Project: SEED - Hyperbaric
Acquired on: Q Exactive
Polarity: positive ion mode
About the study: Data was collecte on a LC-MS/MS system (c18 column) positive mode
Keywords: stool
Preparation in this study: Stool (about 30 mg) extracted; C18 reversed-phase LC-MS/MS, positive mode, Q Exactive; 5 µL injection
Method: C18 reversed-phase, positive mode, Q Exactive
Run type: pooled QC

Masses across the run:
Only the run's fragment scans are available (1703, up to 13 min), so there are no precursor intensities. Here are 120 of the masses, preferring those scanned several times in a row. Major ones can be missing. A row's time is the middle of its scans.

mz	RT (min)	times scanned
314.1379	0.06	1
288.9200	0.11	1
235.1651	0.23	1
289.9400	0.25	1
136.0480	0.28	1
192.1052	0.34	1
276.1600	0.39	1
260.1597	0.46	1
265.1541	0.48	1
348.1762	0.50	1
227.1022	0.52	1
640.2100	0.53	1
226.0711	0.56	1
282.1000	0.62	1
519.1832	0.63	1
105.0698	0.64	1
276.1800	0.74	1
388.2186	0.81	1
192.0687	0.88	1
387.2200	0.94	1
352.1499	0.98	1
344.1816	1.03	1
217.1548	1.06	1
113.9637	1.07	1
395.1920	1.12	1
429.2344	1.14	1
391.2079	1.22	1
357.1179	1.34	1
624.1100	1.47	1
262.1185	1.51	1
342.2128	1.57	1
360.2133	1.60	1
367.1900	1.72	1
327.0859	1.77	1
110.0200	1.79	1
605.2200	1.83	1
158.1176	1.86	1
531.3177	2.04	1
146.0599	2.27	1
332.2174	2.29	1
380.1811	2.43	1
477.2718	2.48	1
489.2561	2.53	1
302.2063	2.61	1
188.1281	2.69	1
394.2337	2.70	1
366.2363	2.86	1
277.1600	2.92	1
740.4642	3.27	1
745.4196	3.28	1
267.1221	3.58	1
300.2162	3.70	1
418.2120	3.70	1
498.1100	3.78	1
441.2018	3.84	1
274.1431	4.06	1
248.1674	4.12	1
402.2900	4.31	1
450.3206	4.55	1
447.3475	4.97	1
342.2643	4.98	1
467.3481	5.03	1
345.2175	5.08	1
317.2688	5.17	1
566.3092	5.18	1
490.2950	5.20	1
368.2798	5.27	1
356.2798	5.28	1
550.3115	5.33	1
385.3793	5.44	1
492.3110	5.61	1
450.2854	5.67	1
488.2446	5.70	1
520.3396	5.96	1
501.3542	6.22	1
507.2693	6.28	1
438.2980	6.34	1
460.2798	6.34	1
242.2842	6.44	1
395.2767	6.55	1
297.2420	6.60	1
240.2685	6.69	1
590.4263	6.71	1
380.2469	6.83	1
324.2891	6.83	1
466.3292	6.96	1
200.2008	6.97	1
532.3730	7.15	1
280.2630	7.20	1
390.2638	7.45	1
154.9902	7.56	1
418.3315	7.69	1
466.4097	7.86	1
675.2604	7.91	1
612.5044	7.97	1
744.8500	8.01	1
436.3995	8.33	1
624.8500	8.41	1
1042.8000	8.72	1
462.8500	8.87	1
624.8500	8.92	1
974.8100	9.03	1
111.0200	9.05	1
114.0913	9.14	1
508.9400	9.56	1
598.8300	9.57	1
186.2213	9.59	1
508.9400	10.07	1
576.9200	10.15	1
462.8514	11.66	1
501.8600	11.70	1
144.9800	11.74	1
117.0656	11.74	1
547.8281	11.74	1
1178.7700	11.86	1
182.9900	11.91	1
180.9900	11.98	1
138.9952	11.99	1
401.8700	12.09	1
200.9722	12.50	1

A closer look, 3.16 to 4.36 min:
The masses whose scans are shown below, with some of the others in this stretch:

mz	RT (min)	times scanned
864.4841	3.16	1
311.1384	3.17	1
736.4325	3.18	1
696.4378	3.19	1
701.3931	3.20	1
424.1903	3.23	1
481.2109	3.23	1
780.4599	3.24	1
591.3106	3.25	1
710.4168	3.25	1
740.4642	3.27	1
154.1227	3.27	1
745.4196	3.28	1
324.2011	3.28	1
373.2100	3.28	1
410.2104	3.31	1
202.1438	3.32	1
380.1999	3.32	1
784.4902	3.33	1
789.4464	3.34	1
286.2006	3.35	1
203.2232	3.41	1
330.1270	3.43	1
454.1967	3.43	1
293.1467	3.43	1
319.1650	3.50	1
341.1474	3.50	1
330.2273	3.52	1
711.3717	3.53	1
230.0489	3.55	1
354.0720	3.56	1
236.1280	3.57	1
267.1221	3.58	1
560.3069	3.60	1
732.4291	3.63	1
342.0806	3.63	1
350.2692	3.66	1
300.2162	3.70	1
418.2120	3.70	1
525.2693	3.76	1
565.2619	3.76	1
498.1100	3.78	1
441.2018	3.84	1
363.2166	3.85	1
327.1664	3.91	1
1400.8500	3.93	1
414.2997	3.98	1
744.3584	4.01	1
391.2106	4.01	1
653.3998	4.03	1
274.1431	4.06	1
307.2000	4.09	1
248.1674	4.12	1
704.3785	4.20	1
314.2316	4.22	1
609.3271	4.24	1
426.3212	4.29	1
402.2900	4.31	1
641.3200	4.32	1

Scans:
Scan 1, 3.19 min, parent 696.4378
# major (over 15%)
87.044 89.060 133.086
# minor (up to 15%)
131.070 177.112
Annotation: Likely HO-PEG15-OH, OCCOCCOCCOCCOCCOCCOCCOCCOCCOCCOCCOCCOCCOCCOCCO (C30H62O16, [M+NH4]+). Confidence 0.89. Likely class: Organooxygen compounds.
Peaks:
  m/z 87.044 C4H7O2+
  m/z 89.060 C4H9O2+ (piece *CCOCCO)
  m/z 131.070 C6H11O3+
  m/z 133.086 C6H13O3+ (piece *CCOCCOCCO)
  m/z 177.112 C8H17O4+ (piece *CCOCCOCCOCCO)
Candidates for C30H62O16 [M+NH4]+, with the chance of each:
  89% HO-PEG15-OH, OCCOCCOCCOCCOCCOCCOCCOCCOCCOCCOCCOCCOCCOCCOCCO
  11% none of these

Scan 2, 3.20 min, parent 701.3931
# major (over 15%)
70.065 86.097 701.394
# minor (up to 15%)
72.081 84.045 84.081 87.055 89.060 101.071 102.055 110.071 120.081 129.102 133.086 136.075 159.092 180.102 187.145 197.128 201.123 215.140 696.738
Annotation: Elutes with scan 1, and together they fit one molecule, C30H62O16, as [M+NH4]+ there and [M+Na]+ here. From this scan alone: Small ions: 159.092 C10H11N2+, 129.102 C6H13N2O+, 120.081 C8H10N+, 110.071 C5H8N3+, 102.055 C4H8NO2+, 101.071 C4H9N2O+, 89.060 C4H9O2+, 87.055 C3H7N2O+, 86.097 C5H12N+, 84.081 C5H10N+, 84.045 C4H6NO+, 72.081 C4H10N+, 70.065 C4H8N+. Often a marker: 120.081 (phenylalanine immonium), 110.071 (histidine immonium), 86.097 (leucine or isoleucine immonium); isomers are possible.

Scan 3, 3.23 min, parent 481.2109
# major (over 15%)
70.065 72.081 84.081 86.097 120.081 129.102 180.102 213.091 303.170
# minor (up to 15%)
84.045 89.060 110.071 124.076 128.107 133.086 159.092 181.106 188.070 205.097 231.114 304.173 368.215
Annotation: Small ions: 159.092 C10H11N2+, 133.086 C6H13O3+, 129.102 C6H13N2O+, 128.107 C7H14NO+, 124.076 C7H10NO+, 120.081 C8H10N+, 110.071 C5H8N3+, 89.060 C4H9O2+, 86.097 C5H12N+, 84.081 C5H10N+, 84.045 C4H6NO+, 72.081 C4H10N+, 70.065 C4H8N+. Often a marker: 120.081 (phenylalanine immonium), 86.097 (leucine or isoleucine immonium), 84.081 (lysine or pipecolate immonium); isomers are possible. Candidate ion formulas, none certain: C22H33N4O6S+, score 0.12; C30H29N2O4+, score 0.12.

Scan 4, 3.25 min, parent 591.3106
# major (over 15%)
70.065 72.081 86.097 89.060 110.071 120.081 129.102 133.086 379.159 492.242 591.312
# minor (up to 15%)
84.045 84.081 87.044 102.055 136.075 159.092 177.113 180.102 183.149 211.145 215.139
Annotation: Ion C26H44N6NaO8+, likely [M+Na]+ of C26H44N6O8; structure open. This ion alone may not settle the call. Confidence 0.80.
Peaks:
  m/z 70.065 C4H8N+
  m/z 72.081 C4H10N+
  m/z 84.045 C4H6NO+
  m/z 84.081 C5H10N+
  m/z 86.097 C5H12N+
  m/z 87.044 C4H7O2+
  m/z 89.060 C4H9O2+
  m/z 102.055 C4H8NO2+
  m/z 110.071 C5H8N3+
  m/z 120.081 C8H10N+
  m/z 129.102 C6H13N2O+
  m/z 133.086 C6H13O3+
  m/z 136.075 C8H10NO+
  m/z 159.092 C10H11N2+
  m/z 177.113 C9H13N4+
  m/z 180.102 C10H14NO2+
  m/z 183.149 C10H19N2O+
  m/z 215.139 C10H19N2O3+
  m/z 379.159 C15H24N4NaO6+
  m/z 492.242 C21H35N5NaO7+ loss of C5H9NO
  m/z 591.312 C26H44N6NaO8+ (precursor)

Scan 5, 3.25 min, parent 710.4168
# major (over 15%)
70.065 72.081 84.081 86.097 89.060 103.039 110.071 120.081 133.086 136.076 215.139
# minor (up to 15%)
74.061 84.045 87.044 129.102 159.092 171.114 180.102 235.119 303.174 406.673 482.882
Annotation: Tentative composition C30H64NO17+. This ion alone may not settle the call. Confidence 0.51.
Peaks:
  m/z 70.065 C4H8N+
  m/z 72.081 C4H10N+
  m/z 74.061 C3H8NO+
  m/z 84.045 C4H6NO+
  m/z 84.081 C5H10N+
  m/z 86.097 C5H12N+
  m/z 87.044 C4H7O2+
  m/z 89.060 C4H9O2+
  m/z 103.039 C4H7O3+
  m/z 120.081 C8H10N+
  m/z 133.086 C6H13O3+
  m/z 136.076 C8H10NO+
  m/z 180.102 C10H14NO2+
  m/z 235.119 C13H17NO3+•
  m/z 303.174 C22H23O+

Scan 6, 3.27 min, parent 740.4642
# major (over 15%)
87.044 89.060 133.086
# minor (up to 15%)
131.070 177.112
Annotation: Likely HO-PEG16-OH, OCCOCCOCCOCCOCCOCCOCCOCCOCCOCCOCCOCCOCCOCCOCCOCCO (C32H66O17, [M+NH4]+). Confidence 0.84. Likely class: Organooxygen compounds.
Peaks:
  m/z 87.044 C4H7O2+
  m/z 89.060 C4H9O2+ (piece *CCOCCO)
  m/z 131.070 C6H11O3+
  m/z 133.086 C6H13O3+ (piece *CCOCCOCCO)
  m/z 177.112 C8H17O4+ (piece *CCOCCOCCOCCO)
Candidates for C32H66O17 [M+NH4]+, with the chance of each:
  84% HO-PEG16-OH, OCCOCCOCCOCCOCCOCCOCCOCCOCCOCCOCCOCCOCCOCCOCCOCCO
  16% none of these

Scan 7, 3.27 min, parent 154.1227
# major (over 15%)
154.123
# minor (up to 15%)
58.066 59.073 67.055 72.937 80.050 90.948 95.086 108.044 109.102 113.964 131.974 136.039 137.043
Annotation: Tentative composition C9H16NO+.

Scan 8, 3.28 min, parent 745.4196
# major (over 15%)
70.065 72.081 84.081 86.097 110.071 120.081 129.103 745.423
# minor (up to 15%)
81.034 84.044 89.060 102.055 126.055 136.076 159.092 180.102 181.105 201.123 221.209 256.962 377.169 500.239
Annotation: Elutes with scan 6, and the two masses fit one molecule, C32H66O17, as [M+NH4]+ there and [M+Na]+ here. Going by this scan only: Small ions: 159.092 C10H11N2+, 136.076 C8H10NO+, 129.103 C6H13N2O+, 126.055 C6H8NO2+, 120.081 C8H10N+, 102.055 C4H8NO2+, 89.060 C4H9O2+, 86.097 C5H12N+, 84.081 C5H10N+, 84.044 C4H6NO+, 81.034 C5H5O+, 72.081 C4H10N+, 70.065 C4H8N+. Often a marker: 120.081 (phenylalanine immonium), 86.097 (leucine or isoleucine immonium), 84.081 (lysine or pipecolate immonium); isomers are possible.

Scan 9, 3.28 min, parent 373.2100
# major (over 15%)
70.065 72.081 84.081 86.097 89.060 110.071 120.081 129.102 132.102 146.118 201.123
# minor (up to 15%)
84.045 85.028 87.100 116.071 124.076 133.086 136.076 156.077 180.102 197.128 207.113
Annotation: Small ions: 146.118 C7H16NO2+, 133.086 C6H13O3+, 129.102 C6H13N2O+, 124.076 C7H10NO+, 120.081 C8H10N+, 110.071 C5H8N3+, 89.060 C4H9O2+, 86.097 C5H12N+, 84.081 C5H10N+, 84.045 C4H6NO+, 72.081 C4H10N+, 70.065 C4H8N+. Often a marker: 120.081 (phenylalanine immonium), 110.071 (histidine immonium), 89.060 (polyethylene glycol unit); isomers are possible.

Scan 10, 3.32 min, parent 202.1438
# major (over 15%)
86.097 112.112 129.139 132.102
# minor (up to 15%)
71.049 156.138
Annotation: Ion C10H20NO3+, likely [M+H]+ of C10H19NO3; structure open. Confidence 0.97. Likely class: Carboxylic acids and derivatives.
Peaks:
  m/z 71.049 C4H7O+
  m/z 86.097 C5H12N+
  m/z 112.112 C7H14N+ loss of C3H6O3
  m/z 132.102 C6H14NO2+ loss of C4H6O
  m/z 156.138 C9H18NO+ loss of CH2O2

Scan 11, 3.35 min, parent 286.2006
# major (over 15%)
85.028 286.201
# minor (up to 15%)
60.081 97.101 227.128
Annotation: Ion formula C15H28NO4+; adduct and structure open. Confidence 1.00. Likely class: Fatty Acyls.
Peaks:
  m/z 60.081 C3H10N+
  m/z 85.028 C4H5O2+
  m/z 97.101 C7H13+
  m/z 227.128 C12H19O4+ loss of C3H9N
  m/z 286.201 C15H28NO4+ (precursor)

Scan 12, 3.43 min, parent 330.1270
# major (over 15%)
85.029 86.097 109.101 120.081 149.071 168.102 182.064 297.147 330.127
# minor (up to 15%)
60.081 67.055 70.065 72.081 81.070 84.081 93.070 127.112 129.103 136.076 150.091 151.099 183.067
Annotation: Formula C17H19N3O2S, ion [M+H]+. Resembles Ufiprazole (COc1ccc2nc(SCc3ncc(C)c(OC)c3C)[nH]c2c1) but not peak for peak; possibly an isomer. Belongs to Benzimidazoles.
Peaks:
  m/z 120.081 C8H10N+
  m/z 136.076 C8H10NO+
  m/z 149.071 C8H9N2O+
  m/z 150.091 C9H12NO+
  m/z 151.099 C9H13NO+•
  m/z 168.102 C9H14NO2+
  m/z 182.064 C9H12NOS+
  m/z 297.147 C17H19N3O2+•
  m/z 330.127 C17H20N3O2S+ (precursor)

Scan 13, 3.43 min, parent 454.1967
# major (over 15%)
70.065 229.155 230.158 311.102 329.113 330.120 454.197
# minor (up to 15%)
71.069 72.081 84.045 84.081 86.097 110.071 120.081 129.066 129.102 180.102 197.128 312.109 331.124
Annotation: Formula only (level 4): C24H27N3O6, [M+H]+.
Peaks:
  m/z 70.065 C4H8N+
  m/z 84.045 C4H6NO+
  m/z 84.081 C5H10N+
  m/z 86.097 C5H12N+
  m/z 129.102 C6H13N2O+
  m/z 197.128 C10H17N2O2+
  m/z 229.155 C11H21N2O3+
  m/z 311.102 C17H15N2O4+
  m/z 312.109 C17H16N2O4+•
  m/z 329.113 C17H17N2O5+
  m/z 330.120 C17H18N2O5+•
  m/z 454.197 C24H28N3O6+ (precursor)

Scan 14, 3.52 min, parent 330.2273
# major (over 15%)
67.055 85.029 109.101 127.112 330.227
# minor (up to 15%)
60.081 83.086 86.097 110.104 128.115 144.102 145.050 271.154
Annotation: Ion C17H32NO5+, likely [M+H]+ of C17H31NO5; structure open. Confidence 0.90.
Peaks:
  m/z 60.081 C3H10N+
  m/z 67.055 C5H7+
  m/z 85.029 C4H5O2+
  m/z 109.101 C8H13+
  m/z 127.112 C8H15O+
  m/z 144.102 C7H14NO2+
  m/z 271.154 C14H23O5+ loss of C3H9N
  m/z 330.227 C17H32NO5+ (precursor)

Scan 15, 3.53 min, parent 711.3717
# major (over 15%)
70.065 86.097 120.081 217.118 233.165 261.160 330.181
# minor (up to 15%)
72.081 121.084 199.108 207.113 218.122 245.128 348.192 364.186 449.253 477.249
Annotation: Ion C36H51N6O9+, likely [M+H]+ of C36H50N6O9; structure open. Confidence 1.00. Likely class: Polypeptides.
Peaks:
  m/z 70.065 C4H8N+
  m/z 86.097 C5H12N+
  m/z 120.081 C8H10N+
  m/z 199.108 C9H15N2O3+
  m/z 207.113 C11H15N2O2+
  m/z 217.118 C9H17N2O4+
  m/z 233.165 C14H21N2O+
  m/z 261.160 C15H21N2O2+
  m/z 330.181 C18H24N3O3+
  m/z 348.192 C18H26N3O4+
  m/z 364.186 C18H26N3O5+

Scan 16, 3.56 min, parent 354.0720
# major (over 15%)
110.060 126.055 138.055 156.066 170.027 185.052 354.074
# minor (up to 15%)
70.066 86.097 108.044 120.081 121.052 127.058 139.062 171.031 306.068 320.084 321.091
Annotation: C15H13F2N3O3S, [M+H]+: 4'-O-Demethyl pantoprazole sulfide or an isomer (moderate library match). COc1c(CSc2nc3ccc(OC(F)F)cc3[nH]2)[nH]ccc1=O.
Peaks:
  m/z 108.044 C6H6NO+
  m/z 110.060 C6H8NO+
  m/z 126.055 C6H8NO2+
  m/z 138.055 C7H8NO2+
  m/z 170.027 C7H8NO2S+
  m/z 185.052 C8H7F2N2O+
  m/z 306.068 C14H10F2N3O3+ loss of CH4S
  m/z 320.084 C15H12F2N3O3+ loss of H2S
  m/z 321.091 C15H13F2N3O3+•
  m/z 354.074 C15H14F2N3O3S+ (precursor)

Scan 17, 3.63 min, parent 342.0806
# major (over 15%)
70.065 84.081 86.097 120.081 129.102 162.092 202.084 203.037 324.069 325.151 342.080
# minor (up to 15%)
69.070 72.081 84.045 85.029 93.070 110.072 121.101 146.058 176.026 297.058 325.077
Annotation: Tentatively alpha-Hydroxymidazolam, OCc1ncc2n1-c1ccc(Cl)cc1C(c1ccccc1F)=NC2 or a related isomer (C18H13ClFN3O, [M+H]+).

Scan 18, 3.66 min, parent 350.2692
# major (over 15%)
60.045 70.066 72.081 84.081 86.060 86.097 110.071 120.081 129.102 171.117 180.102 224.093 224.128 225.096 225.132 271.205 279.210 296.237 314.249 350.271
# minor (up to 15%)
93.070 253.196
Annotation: Ion formula C21H36NO3+; adduct and structure open. Confidence 1.00.
Peaks:
  m/z 60.045 C2H6NO+
  m/z 70.066 C4H8N+
  m/z 72.081 C4H10N+
  m/z 84.081 C5H10N+
  m/z 86.060 C4H8NO+
  m/z 86.097 C5H12N+
  m/z 93.070 C7H9+
  m/z 120.081 C8H10N+
  m/z 171.117 C13H15+
  m/z 180.102 C10H14NO2+
  m/z 224.128 C12H18NO3+
  m/z 253.196 C19H25+
  m/z 271.205 C19H27O+
  m/z 279.210 C21H27+
  m/z 296.237 C21H30N+ loss of 3 H2O
  m/z 314.249 C21H32NO+ loss of 2 H2O
  m/z 350.271 C21H36NO3+ (precursor)
Candidates, with the chance of each:
  20% Alfaxalone, CC(=O)C1CCC2C3CCC4CC(O)CCC4(C)C3C(=O)CC12C as [M+NH4]+
  9% 17alpha-hydroxypregnenolone, CC(=O)C1(O)CCC2C3CC=C4CC(O)CCC4(C)C3CCC21C as [M+NH4]+
  6% CC(O)C1CCC2C3CCC4CC(O)CCC4(C)C3C(=NO)CC12C as [M+H]+
  65% none of these

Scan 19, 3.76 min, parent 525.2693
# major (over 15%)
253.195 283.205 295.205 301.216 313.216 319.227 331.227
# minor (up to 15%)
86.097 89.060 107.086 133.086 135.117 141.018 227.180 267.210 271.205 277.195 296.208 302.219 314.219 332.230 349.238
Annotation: Ion C27H41O10+, likely [M+H]+ of C27H40O10; structure open. Confidence 0.79. Likely class: Steroids and steroid derivatives.
Peaks:
  m/z 89.060 C4H9O2+
  m/z 107.086 C8H11+
  m/z 133.086 C6H13O3+
  m/z 135.117 C10H15+
  m/z 141.018 C6H5O4+
  m/z 227.180 C17H23+
  m/z 253.195 C19H25+
  m/z 267.210 C20H27+
  m/z 271.205 C19H27O+
  m/z 277.195 C21H25+
  m/z 283.205 C20H27O+
  m/z 295.205 C21H27O+
  m/z 301.216 C20H29O2+
  m/z 313.216 C21H29O2+
  m/z 319.227 C20H31O3+
  m/z 331.227 C21H31O3+
  m/z 349.238 C21H33O4+
Candidates for C27H40O10 [M+H]+, with the chance of each:
  8% CC12CC(=O)C3C(CCC4CC(O)CCC43C)C1CCC2C(=O)COC1OC(C(=O)O)C(O)C(O)C1O
  7% CC12CC(=O)C3C(CCC4CC(OC5OC(C(=O)O)C(O)C(O)C5O)CCC43C)C1CCC2C(=O)CO
  3% CC12CCC(=O)CC1CCC1C2CCC2(C)C1CCC2(O)C(=O)COC1OC(C(=O)O)C(O)C(O)C1O (in silico)
  82% none of these

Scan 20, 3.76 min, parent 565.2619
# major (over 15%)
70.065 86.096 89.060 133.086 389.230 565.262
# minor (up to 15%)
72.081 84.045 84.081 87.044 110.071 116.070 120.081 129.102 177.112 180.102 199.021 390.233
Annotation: Precursor loses C6H8O6 to 389.230. Small ions: 133.086 C6H13O3+, 120.081 C8H10N+, 110.071 C5H8N3+, 89.060 C4H9O2+, 87.044 C4H7O2+, 86.096 C5H12N+, 84.081 C5H10N+, 70.065 C4H8N+. Often a marker: 133.086 (polyethylene glycol unit), 89.060 (polyethylene glycol unit), 86.096 (leucine or isoleucine immonium); isomers are possible.

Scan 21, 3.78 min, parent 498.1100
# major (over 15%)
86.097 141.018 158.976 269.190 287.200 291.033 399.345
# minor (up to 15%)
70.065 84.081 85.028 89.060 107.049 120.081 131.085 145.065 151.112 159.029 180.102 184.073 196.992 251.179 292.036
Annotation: Small ions: 151.112 C10H15O+, 131.085 C10H11+, 120.081 C8H10N+, 107.049 C7H7O+, 89.060 C4H9O2+, 86.097 C5H12N+, 85.028 C4H5O2+, 84.081 C5H10N+, 70.065 C4H8N+.

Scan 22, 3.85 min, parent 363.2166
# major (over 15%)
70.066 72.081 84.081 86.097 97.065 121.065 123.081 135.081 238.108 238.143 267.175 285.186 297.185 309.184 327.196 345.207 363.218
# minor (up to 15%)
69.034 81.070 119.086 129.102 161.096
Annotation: Precursor loses H2O to 345.207, 2 H2O to 327.196, 3 H2O to 309.184. Small ions: 135.081 C9H11O+, 129.102 C6H13N2O+, 123.081 C8H11O+, 121.065 C8H9O+, 119.086 C9H11+, 97.065 C6H9O+, 86.097 C5H12N+, 84.081 C5H10N+, 81.070 C6H9+, 72.081 C4H10N+, 70.066 C4H8N+, 69.034 C4H5O+. Often a marker: 86.097 (leucine or isoleucine immonium), 84.081 (lysine or pipecolate immonium), 70.066 (proline immonium); isomers are possible.

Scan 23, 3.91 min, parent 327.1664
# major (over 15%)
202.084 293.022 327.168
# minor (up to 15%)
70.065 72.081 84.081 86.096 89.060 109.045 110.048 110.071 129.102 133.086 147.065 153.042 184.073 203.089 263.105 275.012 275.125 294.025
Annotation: Tentative composition C17H24N2NaO3+. A better scan would help confirm this. Confidence 0.62.
Peaks:
  m/z 70.065 C4H8N+
  m/z 72.081 C4H10N+
  m/z 84.081 C5H10N+
  m/z 86.096 C5H12N+
  m/z 129.102 C6H13N2O+
  m/z 202.084 C10H13NNaO2+
  m/z 327.168 C17H24N2NaO3+ (precursor)

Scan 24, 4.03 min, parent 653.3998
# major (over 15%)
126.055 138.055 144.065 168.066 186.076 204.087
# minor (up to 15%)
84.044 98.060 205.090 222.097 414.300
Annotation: Tentatively CC(=O)NC1C(OC2CCC3(C)C(C2)CC(O)C2C3CCC3(C)C(C(C)CCC(=O)NCC(=O)O)CCC23)OC(CO)C(O)C1O or a related isomer (C34H56N2O10, [M+H]+). Confidence 0.51. Likely class: Steroids and steroid derivatives.
Peaks:
  m/z 84.044 C4H6NO+
  m/z 126.055 C6H8NO2+
  m/z 138.055 C7H8NO2+
  m/z 144.065 C6H10NO3+
  m/z 168.066 C8H10NO3+
  m/z 186.076 C8H12NO4+
  m/z 204.087 C8H14NO5+
  m/z 222.097 C8H16NO6+

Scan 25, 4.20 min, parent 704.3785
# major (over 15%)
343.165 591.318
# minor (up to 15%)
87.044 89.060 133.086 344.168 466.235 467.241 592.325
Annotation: Small ions: 89.060 C4H9O2+. Candidate ion formulas, none certain: C34H59NO12P+, score 0.09.

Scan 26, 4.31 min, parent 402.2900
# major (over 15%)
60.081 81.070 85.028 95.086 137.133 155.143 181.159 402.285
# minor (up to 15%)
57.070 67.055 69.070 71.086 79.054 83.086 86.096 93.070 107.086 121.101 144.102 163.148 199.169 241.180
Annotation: Small ions: 163.148 C12H19+, 155.143 C10H19O+, 144.102 C7H14NO2+, 137.133 C10H17+, 121.101 C9H13+, 107.086 C8H11+, 95.086 C7H11+, 93.070 C7H9+, 86.096 C5H12N+, 85.028 C4H5O2+, 83.086 C6H11+, 81.070 C6H9+, 79.054 C6H7+, 71.086 C5H11+, 69.070 C5H9+, 67.055 C5H7+, 60.081 C3H10N+, 57.070 C4H9+. Often a marker: 85.028 (the acylcarnitine marker); isomers are possible.

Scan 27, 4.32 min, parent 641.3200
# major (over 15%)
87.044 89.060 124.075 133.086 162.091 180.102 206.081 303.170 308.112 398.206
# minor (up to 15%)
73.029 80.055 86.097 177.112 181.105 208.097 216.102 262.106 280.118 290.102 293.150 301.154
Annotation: Small ions: 133.086 C6H13O3+, 89.060 C4H9O2+, 87.044 C4H7O2+, 86.097 C5H12N+, 73.029 C3H5O2+. Often a marker: 133.086 (polyethylene glycol unit), 89.060 (polyethylene glycol unit); isomers are possible.

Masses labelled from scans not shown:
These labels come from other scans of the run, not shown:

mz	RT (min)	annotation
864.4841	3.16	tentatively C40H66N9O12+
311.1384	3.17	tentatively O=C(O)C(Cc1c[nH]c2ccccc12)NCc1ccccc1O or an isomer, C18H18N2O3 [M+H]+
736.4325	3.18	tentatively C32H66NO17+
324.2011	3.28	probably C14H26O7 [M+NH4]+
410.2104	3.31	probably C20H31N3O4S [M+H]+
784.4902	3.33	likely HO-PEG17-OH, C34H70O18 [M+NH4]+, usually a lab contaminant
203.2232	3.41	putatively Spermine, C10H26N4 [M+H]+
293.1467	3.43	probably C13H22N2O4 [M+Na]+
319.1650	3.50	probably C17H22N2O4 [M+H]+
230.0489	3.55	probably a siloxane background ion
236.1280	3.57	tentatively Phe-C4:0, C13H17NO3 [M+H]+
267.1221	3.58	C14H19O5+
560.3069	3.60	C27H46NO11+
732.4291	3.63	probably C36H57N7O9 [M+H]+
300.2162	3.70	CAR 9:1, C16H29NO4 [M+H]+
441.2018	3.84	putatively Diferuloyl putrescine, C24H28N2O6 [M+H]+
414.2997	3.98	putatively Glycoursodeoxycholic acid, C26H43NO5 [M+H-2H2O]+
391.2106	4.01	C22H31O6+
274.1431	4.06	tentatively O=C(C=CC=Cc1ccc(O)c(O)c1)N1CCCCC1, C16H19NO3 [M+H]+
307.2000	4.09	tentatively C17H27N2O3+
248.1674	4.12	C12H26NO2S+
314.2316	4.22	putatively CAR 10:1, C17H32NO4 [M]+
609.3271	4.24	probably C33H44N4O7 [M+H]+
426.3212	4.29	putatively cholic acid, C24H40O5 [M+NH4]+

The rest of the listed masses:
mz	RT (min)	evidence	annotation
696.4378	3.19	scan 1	likely HO-PEG15-OH, C30H62O16 [M+NH4]+, usually a lab contaminant
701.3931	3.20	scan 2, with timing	probably [M+Na]+ of the molecule that gives 696.4378 (likely HO-PEG15-OH), usually a lab contaminant
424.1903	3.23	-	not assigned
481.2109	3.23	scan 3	not assigned
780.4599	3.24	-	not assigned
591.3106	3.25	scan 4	probably C26H44N6O8 [M+Na]+
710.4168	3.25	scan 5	tentatively C30H64NO17+
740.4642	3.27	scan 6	likely HO-PEG16-OH, C32H66O17 [M+NH4]+, usually a lab contaminant
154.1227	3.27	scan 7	tentatively C9H16NO+
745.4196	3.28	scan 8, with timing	probably [M+Na]+ of the molecule that gives 740.4642 (likely HO-PEG16-OH), usually a lab contaminant
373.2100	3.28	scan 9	not assigned
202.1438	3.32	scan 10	probably C10H19NO3 [M+H]+
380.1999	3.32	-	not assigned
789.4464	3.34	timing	probably [M+Na]+ of the molecule that gives 784.4902 (likely HO-PEG17-OH), usually a lab contaminant
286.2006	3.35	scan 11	C15H28NO4+
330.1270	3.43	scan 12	tentatively Ufiprazole or an isomer, C17H19N3O2S [M+H]+
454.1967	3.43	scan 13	probably C24H27N3O6 [M+H]+
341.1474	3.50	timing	probably [M+Na]+ of the molecule that gives 319.1650 (C17H22N2O4)
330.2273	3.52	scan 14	probably C17H31NO5 [M+H]+
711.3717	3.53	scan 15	probably C36H50N6O9 [M+H]+
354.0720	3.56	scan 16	tentatively 4'-O-Demethyl pantoprazole sulfide or an isomer, C15H13F2N3O3S [M+H]+
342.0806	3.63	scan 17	tentatively alpha-Hydroxymidazolam or an isomer, C18H13ClFN3O [M+H]+
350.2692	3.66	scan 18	C21H36NO3+
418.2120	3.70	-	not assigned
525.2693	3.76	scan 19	probably C27H40O10 [M+H]+
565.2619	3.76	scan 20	not assigned
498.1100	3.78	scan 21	not assigned
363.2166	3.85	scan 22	not assigned
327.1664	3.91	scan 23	tentatively C17H24N2NaO3+
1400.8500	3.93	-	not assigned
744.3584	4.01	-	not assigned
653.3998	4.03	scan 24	tentatively CC(=O)NC1C(OC2CCC3(C)C(C2)CC(O)C2C3CCC3(C)C(C(C)CCC(=O)NCC(=O)O)CCC23)OC(CO)C(O)C1O or an isomer, C34H56N2O10 [M+H]+
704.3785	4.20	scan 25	not assigned
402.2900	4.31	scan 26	not assigned
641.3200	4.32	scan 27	not assigned

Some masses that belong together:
- At 3.19 min, 2 masses probably come from one molecule, likely HO-PEG15-OH (C30H62O16), usually a lab contaminant: 696.4378 [M+NH4]+ and 701.3931 [M+Na]+.
- At 3.27 min, 2 masses probably come from one molecule, likely HO-PEG16-OH (C32H66O17), usually a lab contaminant: 740.4642 [M+NH4]+ and 745.4196 [M+Na]+.
- At 3.33 min, 2 masses probably come from one molecule, likely HO-PEG17-OH (C34H70O18), usually a lab contaminant: 784.4902 [M+NH4]+ and 789.4464 [M+Na]+.
- At 3.50 min, 2 masses probably come from one molecule, C17H22N2O4: 319.1650 [M+H]+ and 341.1474 [M+Na]+.